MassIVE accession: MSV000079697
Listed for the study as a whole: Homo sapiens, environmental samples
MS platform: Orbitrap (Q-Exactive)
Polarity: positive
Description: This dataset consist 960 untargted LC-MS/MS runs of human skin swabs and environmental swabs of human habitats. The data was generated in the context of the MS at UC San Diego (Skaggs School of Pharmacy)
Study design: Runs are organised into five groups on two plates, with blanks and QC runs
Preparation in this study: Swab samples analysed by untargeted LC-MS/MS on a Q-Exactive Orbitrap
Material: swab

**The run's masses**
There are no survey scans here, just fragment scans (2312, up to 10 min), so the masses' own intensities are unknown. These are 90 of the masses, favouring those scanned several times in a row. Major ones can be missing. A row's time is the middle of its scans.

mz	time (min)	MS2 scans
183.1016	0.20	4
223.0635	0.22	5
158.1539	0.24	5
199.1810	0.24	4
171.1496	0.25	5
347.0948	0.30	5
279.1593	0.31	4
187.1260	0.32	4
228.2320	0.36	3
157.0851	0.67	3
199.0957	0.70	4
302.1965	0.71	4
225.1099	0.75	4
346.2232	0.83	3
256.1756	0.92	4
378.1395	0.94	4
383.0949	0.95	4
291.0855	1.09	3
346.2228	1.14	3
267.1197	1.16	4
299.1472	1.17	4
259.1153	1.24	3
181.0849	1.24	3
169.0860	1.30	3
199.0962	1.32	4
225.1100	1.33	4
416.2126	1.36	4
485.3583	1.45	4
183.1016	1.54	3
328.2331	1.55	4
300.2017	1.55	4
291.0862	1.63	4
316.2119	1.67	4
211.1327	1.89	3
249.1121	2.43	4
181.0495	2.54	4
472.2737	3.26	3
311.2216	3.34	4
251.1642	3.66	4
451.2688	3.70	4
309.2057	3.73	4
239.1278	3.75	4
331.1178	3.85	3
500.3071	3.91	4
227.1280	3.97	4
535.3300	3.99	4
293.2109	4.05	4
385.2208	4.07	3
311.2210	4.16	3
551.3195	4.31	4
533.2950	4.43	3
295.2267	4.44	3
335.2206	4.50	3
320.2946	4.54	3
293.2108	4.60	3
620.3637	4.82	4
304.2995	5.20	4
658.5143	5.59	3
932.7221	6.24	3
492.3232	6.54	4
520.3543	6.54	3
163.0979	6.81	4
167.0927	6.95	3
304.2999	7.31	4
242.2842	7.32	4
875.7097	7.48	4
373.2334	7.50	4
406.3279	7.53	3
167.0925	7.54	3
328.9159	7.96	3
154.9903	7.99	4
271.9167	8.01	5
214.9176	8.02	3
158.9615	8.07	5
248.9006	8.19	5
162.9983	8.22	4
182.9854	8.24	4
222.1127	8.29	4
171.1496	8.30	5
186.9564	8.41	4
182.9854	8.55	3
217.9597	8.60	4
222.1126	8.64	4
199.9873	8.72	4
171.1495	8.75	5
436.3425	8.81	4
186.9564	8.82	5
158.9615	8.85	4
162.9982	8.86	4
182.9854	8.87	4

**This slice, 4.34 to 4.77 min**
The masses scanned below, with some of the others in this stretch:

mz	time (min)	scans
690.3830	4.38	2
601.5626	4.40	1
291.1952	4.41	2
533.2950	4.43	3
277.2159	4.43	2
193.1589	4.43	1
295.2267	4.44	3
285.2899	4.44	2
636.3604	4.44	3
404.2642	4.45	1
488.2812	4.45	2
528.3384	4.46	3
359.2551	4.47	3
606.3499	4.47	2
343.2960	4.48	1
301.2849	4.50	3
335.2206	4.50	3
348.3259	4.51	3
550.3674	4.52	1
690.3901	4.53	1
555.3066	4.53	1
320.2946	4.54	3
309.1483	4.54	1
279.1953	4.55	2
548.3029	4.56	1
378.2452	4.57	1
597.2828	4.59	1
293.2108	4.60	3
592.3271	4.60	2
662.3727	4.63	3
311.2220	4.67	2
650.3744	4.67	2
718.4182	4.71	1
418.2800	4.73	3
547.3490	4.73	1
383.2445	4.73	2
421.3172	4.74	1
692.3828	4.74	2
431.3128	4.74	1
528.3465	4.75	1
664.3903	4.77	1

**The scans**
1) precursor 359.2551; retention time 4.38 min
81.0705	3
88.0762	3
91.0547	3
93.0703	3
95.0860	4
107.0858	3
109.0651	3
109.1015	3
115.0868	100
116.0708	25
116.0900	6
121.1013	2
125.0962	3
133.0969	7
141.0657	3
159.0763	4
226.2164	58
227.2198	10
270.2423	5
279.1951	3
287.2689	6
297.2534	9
Fragments with one fitting formula: 116.0708 C5H10NO2+, 115.0868 C5H11N2O+. Candidate ion formulas, none certain: C18H35N2O5+, score 0.14.

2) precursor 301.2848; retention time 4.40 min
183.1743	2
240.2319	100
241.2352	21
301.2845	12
Likely lauramidopropyl dimethylamine oxide, CCCCCCCCCCCC(=O)NCCC[N+](C)(C)[O-] or a close isomer (C17H36N2O2, [M+H]+). Estimated probability 0.76. Class: Fatty Acyls.
Peak assignments: 240.2319: C15H30NO+ loss of C2H7NO; 301.2845: C17H37N2O2+ (precursor)

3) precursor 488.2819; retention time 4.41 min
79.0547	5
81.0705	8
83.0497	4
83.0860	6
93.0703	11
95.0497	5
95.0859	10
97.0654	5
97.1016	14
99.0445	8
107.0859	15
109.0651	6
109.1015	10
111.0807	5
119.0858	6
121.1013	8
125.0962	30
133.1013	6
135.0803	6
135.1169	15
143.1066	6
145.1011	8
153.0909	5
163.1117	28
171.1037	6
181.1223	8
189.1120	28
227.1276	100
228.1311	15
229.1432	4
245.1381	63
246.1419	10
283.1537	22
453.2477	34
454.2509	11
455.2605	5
Fragments with one fitting formula: 145.1011 C11H13+, 135.1169 C10H15+, 125.0962 C8H13O+, 121.1013 C9H13+, 119.0858 C9H11+, 109.1015 C8H13+, 109.0651 C7H9O+, 107.0859 C8H11+, 99.0445 C5H7O2+, 97.1016 C7H13+, 97.0654 C6H9O+, 95.0859 C7H11+, 95.0497 C6H7O+, 93.0703 C7H9+, 83.0860 C6H11+, 81.0705 C6H9+.

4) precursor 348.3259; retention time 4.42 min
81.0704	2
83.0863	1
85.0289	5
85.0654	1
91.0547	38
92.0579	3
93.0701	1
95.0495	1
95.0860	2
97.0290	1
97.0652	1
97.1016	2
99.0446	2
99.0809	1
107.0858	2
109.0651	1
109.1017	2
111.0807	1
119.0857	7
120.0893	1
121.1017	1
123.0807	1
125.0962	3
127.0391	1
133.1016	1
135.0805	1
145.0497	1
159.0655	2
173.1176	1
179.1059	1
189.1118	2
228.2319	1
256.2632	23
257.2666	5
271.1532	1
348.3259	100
Ion C23H42NO+, likely [M]+ of C23H42NO; structure open. Estimated probability 0.77.
Peak assignments: 81.0704: C6H9+; 91.0547: C7H7+; 95.0860: C7H11+; 97.1016: C7H13+; 107.0858: C8H11+; 109.1017: C8H13+; 119.0857: C9H11+; 125.0962: C8H13O+; 256.2632: C16H34NO+ loss of C7H8; 348.3259: C23H42NO+ (precursor)

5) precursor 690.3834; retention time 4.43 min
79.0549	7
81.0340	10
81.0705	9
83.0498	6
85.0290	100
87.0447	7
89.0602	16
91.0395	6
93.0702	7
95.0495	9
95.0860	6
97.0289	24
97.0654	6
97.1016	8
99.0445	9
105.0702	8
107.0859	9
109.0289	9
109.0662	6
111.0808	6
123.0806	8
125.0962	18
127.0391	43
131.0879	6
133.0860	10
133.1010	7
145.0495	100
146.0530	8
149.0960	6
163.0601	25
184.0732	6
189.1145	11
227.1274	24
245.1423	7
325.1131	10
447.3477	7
Fragments with one fitting formula: 127.0391 C6H7O3+, 125.0962 C8H13O+, 123.0806 C8H11O+, 111.0808 C7H11O+, 109.0289 C6H5O2+, 107.0859 C8H11+, 105.0702 C8H9+, 99.0445 C5H7O2+, 97.1016 C7H13+, 97.0654 C6H9O+, 97.0289 C5H5O2+, 95.0860 C7H11+, 95.0495 C6H7O+, 93.0702 C7H9+, 91.0395 C3H7O3+, 89.0602 C4H9O2+, 87.0447 C4H7O2+, 85.0290 C4H5O2+, 83.0498 C5H7O+, 81.0705 C6H9+, 81.0340 C5H5O+, 79.0549 C6H7+. Often a marker: 89.0602 (polyethylene glycol unit); isomers are possible. Candidate ion formulas, none certain: C37H56NO11+, score 0.26.

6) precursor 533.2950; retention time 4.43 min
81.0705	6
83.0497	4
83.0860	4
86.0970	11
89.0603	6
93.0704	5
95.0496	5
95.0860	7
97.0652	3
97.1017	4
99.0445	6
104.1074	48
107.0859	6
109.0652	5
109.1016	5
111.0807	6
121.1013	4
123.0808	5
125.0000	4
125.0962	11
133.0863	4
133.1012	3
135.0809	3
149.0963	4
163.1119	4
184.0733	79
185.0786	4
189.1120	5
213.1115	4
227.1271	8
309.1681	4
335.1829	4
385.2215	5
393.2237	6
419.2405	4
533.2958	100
Fragments with one fitting formula: 125.0962 C8H13O+, 123.0808 C8H11O+, 121.1013 C9H13+, 111.0807 C7H11O+, 109.1016 C8H13+, 109.0652 C7H9O+, 107.0859 C8H11+, 104.1074 C5H14NO+, 99.0445 C5H7O2+, 95.0860 C7H11+, 95.0496 C6H7O+, 93.0704 C7H9+, 89.0603 C4H9O2+, 86.0970 C5H12N+, 81.0705 C6H9+. Often a marker: 104.1074 (choline); isomers are possible.

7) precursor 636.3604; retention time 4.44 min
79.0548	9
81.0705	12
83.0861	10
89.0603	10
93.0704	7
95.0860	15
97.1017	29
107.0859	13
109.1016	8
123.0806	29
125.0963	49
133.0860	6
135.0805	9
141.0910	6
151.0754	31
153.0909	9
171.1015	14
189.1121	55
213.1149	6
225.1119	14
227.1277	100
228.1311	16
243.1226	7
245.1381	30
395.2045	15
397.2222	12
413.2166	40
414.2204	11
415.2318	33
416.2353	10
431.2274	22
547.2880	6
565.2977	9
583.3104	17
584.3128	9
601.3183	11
Tentative composition C30H54NO13+.
Peak assignments: 79.0548: C6H7+; 81.0705: C6H9+; 83.0861: C6H11+; 89.0603: C4H9O2+; 93.0704: C7H9+; 95.0860: C7H11+; 97.1017: C7H13+; 107.0859: C8H11+; 109.1016: C8H13+; 123.0806: C8H11O+; 125.0963: C8H13O+; 135.0805: C9H11O+; 141.0910: C8H13O2+; 151.0754: C9H11O2+; 153.0909: C9H13O2+; 171.1015: C9H15O3+; 189.1121: C9H17O4+; 225.1119: C12H17O4+; 227.1277: C12H19O4+; 243.1226: C12H19O5+; 245.1381: C12H21O5+; 397.2222: C21H33O7+; 413.2166: C21H33O8+; 415.2318: C21H35O8+; 431.2274: C21H35O9+; 583.3104: C30H47O11+ loss of 2 H2O + NH3

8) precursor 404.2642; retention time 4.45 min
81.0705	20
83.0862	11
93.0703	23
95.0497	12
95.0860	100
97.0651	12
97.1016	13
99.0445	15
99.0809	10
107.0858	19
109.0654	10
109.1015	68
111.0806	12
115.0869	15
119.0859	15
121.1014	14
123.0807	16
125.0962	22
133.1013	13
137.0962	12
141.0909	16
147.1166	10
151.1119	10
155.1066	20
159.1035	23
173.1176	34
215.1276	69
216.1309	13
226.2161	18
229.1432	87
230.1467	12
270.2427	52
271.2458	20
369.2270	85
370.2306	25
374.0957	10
Tentative composition C20H38NO7+. Estimated probability 0.81.
Peak assignments: 81.0705: C6H9+; 83.0862: C6H11+; 93.0703: C7H9+; 95.0497: C6H7O+; 95.0860: C7H11+; 97.0651: C6H9O+; 97.1016: C7H13+; 99.0445: C5H7O2+; 99.0809: C6H11O+; 107.0858: C8H11+; 109.0654: C7H9O+; 109.1015: C8H13+; 111.0806: C7H11O+; 119.0859: C9H11+; 121.1014: C9H13+; 123.0807: C8H11O+; 125.0962: C8H13O+; 137.0962: C9H13O+; 141.0909: C8H13O2+; 147.1166: C11H15+; 151.1119: C10H15O+; 155.1066: C9H15O2+; 159.1035: C11H13N+•; 173.1176: C9H17O3+; 215.1276: C11H19O4+; 226.2161: C14H28NO+; 229.1432: C12H21O4+; 270.2427: C16H32NO2+; 369.2270: C20H33O6+ loss of H2O + NH3

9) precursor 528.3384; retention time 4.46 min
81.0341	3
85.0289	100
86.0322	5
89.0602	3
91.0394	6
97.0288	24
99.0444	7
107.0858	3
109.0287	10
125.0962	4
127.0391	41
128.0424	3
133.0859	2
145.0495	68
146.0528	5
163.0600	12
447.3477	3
Ion C24H50NO11+, likely [M+NH4]+ of C24H46O11; structure open. Estimated probability 0.99.
Ranked candidates for C24H46O11 [M+NH4]+: CCCCCCCCCCCCOC1OC(COC2OC(CO)C(O)C(O)C2O)C(O)C(O)C1O (6%); CCCCCCCCCCCCOC1OC(CO)C(OC2OC(CO)C(O)C(O)C2O)C(O)C1O (4%); other (90%)
Peak assignments: 85.0289: C4H5O2+; 91.0394: C3H7O3+; 97.0288: C5H5O2+; 99.0444: C5H7O2+; 109.0287: C6H5O2+; 125.0962: C8H13O+; 127.0391: C6H7O3+; 145.0495: C6H9O4+; 163.0600: C6H11O5+

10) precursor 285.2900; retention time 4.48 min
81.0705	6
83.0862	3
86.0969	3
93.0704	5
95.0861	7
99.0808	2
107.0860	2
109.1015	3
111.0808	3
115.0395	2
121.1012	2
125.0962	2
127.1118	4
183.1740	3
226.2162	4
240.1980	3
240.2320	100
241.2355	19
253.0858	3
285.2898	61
Likely N-[3-(Dimethylamino)propyl]dodecanamide, CCCCCCCCCCCC(=O)NCCCN(C)C or a close isomer (C17H36N2O, [M+H]+). Estimated probability 0.86. Class: Fatty Acyls.
Peak assignments: 81.0705: C6H9+; 93.0704: C7H9+; 95.0861: C7H11+; 127.1118: C8H15O+; 226.2162: C14H28NO+ loss of C3H9N; 240.2320: C15H30NO+ loss of C2H7N; 285.2898: C17H37N2O+ (precursor)

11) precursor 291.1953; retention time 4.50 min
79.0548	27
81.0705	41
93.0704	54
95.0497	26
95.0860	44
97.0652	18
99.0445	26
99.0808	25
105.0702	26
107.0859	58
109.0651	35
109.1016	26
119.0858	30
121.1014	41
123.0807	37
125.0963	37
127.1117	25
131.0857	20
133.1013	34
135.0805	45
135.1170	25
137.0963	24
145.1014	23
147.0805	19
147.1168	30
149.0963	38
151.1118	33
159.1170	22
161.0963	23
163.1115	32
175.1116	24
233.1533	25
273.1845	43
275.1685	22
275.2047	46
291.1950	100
Ion C18H27O3+, likely [M+H]+ of C18H26O3; structure open. Estimated probability 0.76.
Peak assignments: 79.0548: C6H7+; 81.0705: C6H9+; 93.0704: C7H9+; 95.0497: C6H7O+; 95.0860: C7H11+; 97.0652: C6H9O+; 99.0445: C5H7O2+; 99.0808: C6H11O+; 105.0702: C8H9+; 107.0859: C8H11+; 109.0651: C7H9O+; 109.1016: C8H13+; 119.0858: C9H11+; 121.1014: C9H13+; 123.0807: C8H11O+; 125.0963: C8H13O+; 127.1117: C8H15O+; 131.0857: C10H11+; 135.0805: C9H11O+; 135.1170: C10H15+; 137.0963: C9H13O+; 145.1014: C11H13+; 147.0805: C10H11O+; 147.1168: C11H15+; 149.0963: C10H13O+; 151.1118: C10H15O+; 159.1170: C12H15+; 161.0963: C11H13O+; 163.1115: C11H15O+; 175.1116: C12H15O+; 233.1533: C15H21O2+ loss of C3H6O; 273.1845: C18H25O2+ loss of H2O; 291.1950: C18H27O3+ (precursor)

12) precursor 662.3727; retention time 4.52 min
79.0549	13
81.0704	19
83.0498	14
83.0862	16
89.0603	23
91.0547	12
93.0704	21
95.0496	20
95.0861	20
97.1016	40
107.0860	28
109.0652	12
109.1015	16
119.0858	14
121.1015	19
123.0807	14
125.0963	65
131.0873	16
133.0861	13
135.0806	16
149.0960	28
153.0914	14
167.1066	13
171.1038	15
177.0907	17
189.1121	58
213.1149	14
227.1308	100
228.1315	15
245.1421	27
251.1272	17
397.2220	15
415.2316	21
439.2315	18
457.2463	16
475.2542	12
Fragments with one fitting formula: 135.0806 C9H11O+, 125.0963 C8H13O+, 123.0807 C8H11O+, 121.1015 C9H13+, 119.0858 C9H11+, 109.1015 C8H13+, 109.0652 C7H9O+, 107.0860 C8H11+, 97.1016 C7H13+, 95.0861 C7H11+, 95.0496 C6H7O+, 93.0704 C7H9+, 91.0547 C7H7+, 89.0603 C4H9O2+, 83.0862 C6H11+, 83.0498 C5H7O+, 81.0704 C6H9+, 79.0549 C6H7+. Often a marker: 89.0603 (polyethylene glycol unit); isomers are possible. Candidate ion formulas, none certain: C32H56NO13+, score 0.20.

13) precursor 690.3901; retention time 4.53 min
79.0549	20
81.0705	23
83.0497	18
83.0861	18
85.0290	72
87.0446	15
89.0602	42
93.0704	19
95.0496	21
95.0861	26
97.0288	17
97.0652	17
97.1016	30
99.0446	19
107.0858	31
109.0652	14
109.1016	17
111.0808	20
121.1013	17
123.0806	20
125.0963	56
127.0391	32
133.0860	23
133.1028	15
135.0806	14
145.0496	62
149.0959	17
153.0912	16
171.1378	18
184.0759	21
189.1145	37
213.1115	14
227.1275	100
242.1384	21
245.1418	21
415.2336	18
Ion formula C30H60NO16+; adduct and structure open. This scan alone may not settle the call. Estimated probability 0.92.
Peak assignments: 79.0549: C6H7+; 81.0705: C6H9+; 83.0497: C5H7O+; 83.0861: C6H11+; 85.0290: C4H5O2+; 87.0446: C4H7O2+; 89.0602: C4H9O2+; 93.0704: C7H9+; 95.0496: C6H7O+; 95.0861: C7H11+; 97.0288: C5H5O2+; 97.0652: C6H9O+; 97.1016: C7H13+; 99.0446: C5H7O2+; 107.0858: C8H11+; 109.0652: C7H9O+; 109.1016: C8H13+; 111.0808: C7H11O+; 121.1013: C9H13+; 123.0806: C8H11O+; 125.0963: C8H13O+; 127.0391: C6H7O3+; 135.0806: C9H11O+; 145.0496: C6H9O4+; 149.0959: C10H13O+; 153.0912: C9H13O2+; 171.1378: C10H19O2+; 184.0759: C12H10NO+; 189.1145: C12H15NO+•; 213.1115: C11H17O4+; 227.1275: C12H19O4+; 242.1384: C12H20NO4+; 245.1418: C15H19NO2+•

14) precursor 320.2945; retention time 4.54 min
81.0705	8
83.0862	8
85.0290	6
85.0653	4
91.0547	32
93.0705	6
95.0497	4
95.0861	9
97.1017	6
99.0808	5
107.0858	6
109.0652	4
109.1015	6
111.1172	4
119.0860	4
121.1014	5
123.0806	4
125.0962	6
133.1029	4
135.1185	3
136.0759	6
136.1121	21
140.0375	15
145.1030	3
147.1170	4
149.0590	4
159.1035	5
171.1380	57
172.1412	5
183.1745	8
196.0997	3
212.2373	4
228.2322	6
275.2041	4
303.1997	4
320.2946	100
Ion formula C21H38NO+; adduct and structure open. Estimated probability 0.92. Class: Benzene and substituted derivatives.
Ranked candidates for C21H38NO [M]+: benzyl-(2-hydroxydodecyl)-dimethylazanium, CCCCCCCCCCC(O)C[N+](C)(C)Cc1ccccc1 (13%); CCCCCCCCCCCC(O)[N+](C)(C)Cc1ccccc1 (in silico) (3%); other (84%)
Peak assignments: 81.0705: C6H9+; 83.0862: C6H11+; 85.0653: C5H9O+; 91.0547: C7H7+; 93.0705: C7H9+; 95.0497: C6H7O+; 95.0861: C7H11+; 97.1017: C7H13+; 99.0808: C6H11O+; 107.0858: C8H11+; 109.0652: C7H9O+; 109.1015: C8H13+; 111.1172: C8H15+; 119.0860: C9H11+; 121.1014: C9H13+; 123.0806: C8H11O+; 125.0962: C8H13O+; 136.0759: C8H10NO+; 136.1121: C9H14N+; 147.1170: C11H15+; 183.1745: C12H23O+; 212.2373: C14H30N+; 228.2322: C14H30NO+ loss of C7H8; 320.2946: C21H38NO+ (precursor)

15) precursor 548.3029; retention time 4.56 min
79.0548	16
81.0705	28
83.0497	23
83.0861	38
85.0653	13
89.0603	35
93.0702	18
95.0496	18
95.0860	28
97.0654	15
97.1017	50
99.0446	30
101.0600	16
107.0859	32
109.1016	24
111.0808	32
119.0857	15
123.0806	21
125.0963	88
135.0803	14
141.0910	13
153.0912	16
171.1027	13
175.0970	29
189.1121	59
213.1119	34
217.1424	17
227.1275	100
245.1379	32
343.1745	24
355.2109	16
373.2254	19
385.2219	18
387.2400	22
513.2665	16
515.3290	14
Precursor loses H2O + NH3 to 513.2665. Fragments with one fitting formula: 141.0910 C8H13O2+, 125.0963 C8H13O+, 123.0806 C8H11O+, 119.0857 C9H11+, 111.0808 C7H11O+, 109.1016 C8H13+, 107.0859 C8H11+, 101.0600 C5H9O2+, 99.0446 C5H7O2+, 97.1017 C7H13+, 97.0654 C6H9O+, 95.0860 C7H11+, 95.0496 C6H7O+, 93.0702 C7H9+, 89.0603 C4H9O2+, 85.0653 C5H9O+, 83.0861 C6H11+, 83.0497 C5H7O+, 81.0705 C6H9+, 79.0548 C6H7+. Often a marker: 89.0603 (polyethylene glycol unit); isomers are possible.

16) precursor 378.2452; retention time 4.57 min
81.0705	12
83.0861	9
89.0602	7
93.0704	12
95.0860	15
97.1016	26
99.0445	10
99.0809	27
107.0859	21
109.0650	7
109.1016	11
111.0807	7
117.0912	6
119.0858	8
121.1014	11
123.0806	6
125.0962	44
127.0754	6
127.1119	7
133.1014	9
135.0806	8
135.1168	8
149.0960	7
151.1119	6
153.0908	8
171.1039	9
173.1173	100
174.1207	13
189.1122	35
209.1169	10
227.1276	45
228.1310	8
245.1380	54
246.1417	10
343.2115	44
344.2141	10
Fragments with one fitting formula: 151.1119 C10H15O+, 135.1168 C10H15+, 135.0806 C9H11O+, 127.1119 C8H15O+, 127.0754 C7H11O2+, 125.0962 C8H13O+, 123.0806 C8H11O+, 121.1014 C9H13+, 119.0858 C9H11+, 117.0912 C6H13O2+, 111.0807 C7H11O+, 109.1016 C8H13+, 109.0650 C7H9O+, 107.0859 C8H11+, 99.0809 C6H11O+, 99.0445 C5H7O2+, 97.1016 C7H13+, 95.0860 C7H11+, 93.0704 C7H9+, 89.0602 C4H9O2+, 83.0861 C6H11+, 81.0705 C6H9+.

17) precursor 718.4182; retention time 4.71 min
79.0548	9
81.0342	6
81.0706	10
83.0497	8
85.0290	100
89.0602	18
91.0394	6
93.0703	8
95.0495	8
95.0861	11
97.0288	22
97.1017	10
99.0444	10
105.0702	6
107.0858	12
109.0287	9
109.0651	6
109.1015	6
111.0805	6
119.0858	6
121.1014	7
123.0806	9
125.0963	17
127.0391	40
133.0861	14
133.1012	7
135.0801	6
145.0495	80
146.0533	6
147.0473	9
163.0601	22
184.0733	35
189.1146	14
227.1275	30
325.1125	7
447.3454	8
Fragments with one fitting formula: 127.0391 C6H7O3+, 125.0963 C8H13O+, 123.0806 C8H11O+, 121.1014 C9H13+, 119.0858 C9H11+, 111.0805 C7H11O+, 109.1015 C8H13+, 109.0651 C7H9O+, 109.0287 C6H5O2+, 107.0858 C8H11+, 105.0702 C8H9+, 99.0444 C5H7O2+, 97.1017 C7H13+, 97.0288 C5H5O2+, 95.0861 C7H11+, 95.0495 C6H7O+, 93.0703 C7H9+, 91.0394 C3H7O3+, 89.0602 C4H9O2+, 85.0290 C4H5O2+, 83.0497 C5H7O+, 81.0706 C6H9+, 81.0342 C5H5O+, 79.0548 C6H7+. Often a marker: 89.0602 (polyethylene glycol unit); isomers are possible. Candidate ion formulas, none certain: C39H60NO11+, score 0.13.

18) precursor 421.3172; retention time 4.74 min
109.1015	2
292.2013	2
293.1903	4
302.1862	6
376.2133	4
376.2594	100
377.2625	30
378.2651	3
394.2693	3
Precursor loses C2H7N to 376.2594. Candidate ion formulas, none certain: C23H41N4O3+, score 0.11.

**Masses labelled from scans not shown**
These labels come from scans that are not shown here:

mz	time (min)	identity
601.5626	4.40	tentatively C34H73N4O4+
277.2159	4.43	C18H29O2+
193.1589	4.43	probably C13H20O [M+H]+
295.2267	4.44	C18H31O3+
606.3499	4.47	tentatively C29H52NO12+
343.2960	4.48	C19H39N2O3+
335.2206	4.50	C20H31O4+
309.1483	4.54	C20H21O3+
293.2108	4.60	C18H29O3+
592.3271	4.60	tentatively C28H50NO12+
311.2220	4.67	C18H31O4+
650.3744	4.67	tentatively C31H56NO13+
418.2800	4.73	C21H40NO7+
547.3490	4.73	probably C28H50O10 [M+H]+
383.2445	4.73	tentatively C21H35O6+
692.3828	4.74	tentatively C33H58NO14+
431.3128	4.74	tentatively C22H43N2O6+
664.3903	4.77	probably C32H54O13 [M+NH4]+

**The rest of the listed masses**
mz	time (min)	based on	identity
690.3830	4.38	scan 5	not assigned
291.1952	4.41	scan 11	probably C18H26O3 [M+H]+
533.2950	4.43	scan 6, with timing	probably [M+Na]+ of the molecule that gives 528.3384 (C24H46O11)
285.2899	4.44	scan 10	likely N-[3-(Dimethylamino)propyl]dodecanamide or an isomer, C17H36N2O [M+H]+, usually a lab contaminant
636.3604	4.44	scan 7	tentatively C30H54NO13+
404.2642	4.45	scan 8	tentatively C20H38NO7+
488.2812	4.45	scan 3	not assigned
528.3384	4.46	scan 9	probably C24H46O11 [M+NH4]+
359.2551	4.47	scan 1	not assigned
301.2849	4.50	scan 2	likely lauramidopropyl dimethylamine oxide or an isomer, C17H36N2O2 [M+H]+, usually a lab contaminant
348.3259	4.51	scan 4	probably C23H42NO [M]+
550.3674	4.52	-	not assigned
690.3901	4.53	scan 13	probably C30H60NO16+
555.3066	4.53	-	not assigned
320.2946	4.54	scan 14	C21H38NO+
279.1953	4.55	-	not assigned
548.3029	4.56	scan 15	not assigned
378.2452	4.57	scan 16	not assigned
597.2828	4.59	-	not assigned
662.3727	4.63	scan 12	not assigned
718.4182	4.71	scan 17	not assigned
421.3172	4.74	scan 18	not assigned
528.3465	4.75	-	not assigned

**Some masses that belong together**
- At 4.46 min, 2 masses probably come from one molecule, C24H46O11: 528.3384 [M+NH4]+ and 533.2950 [M+Na]+.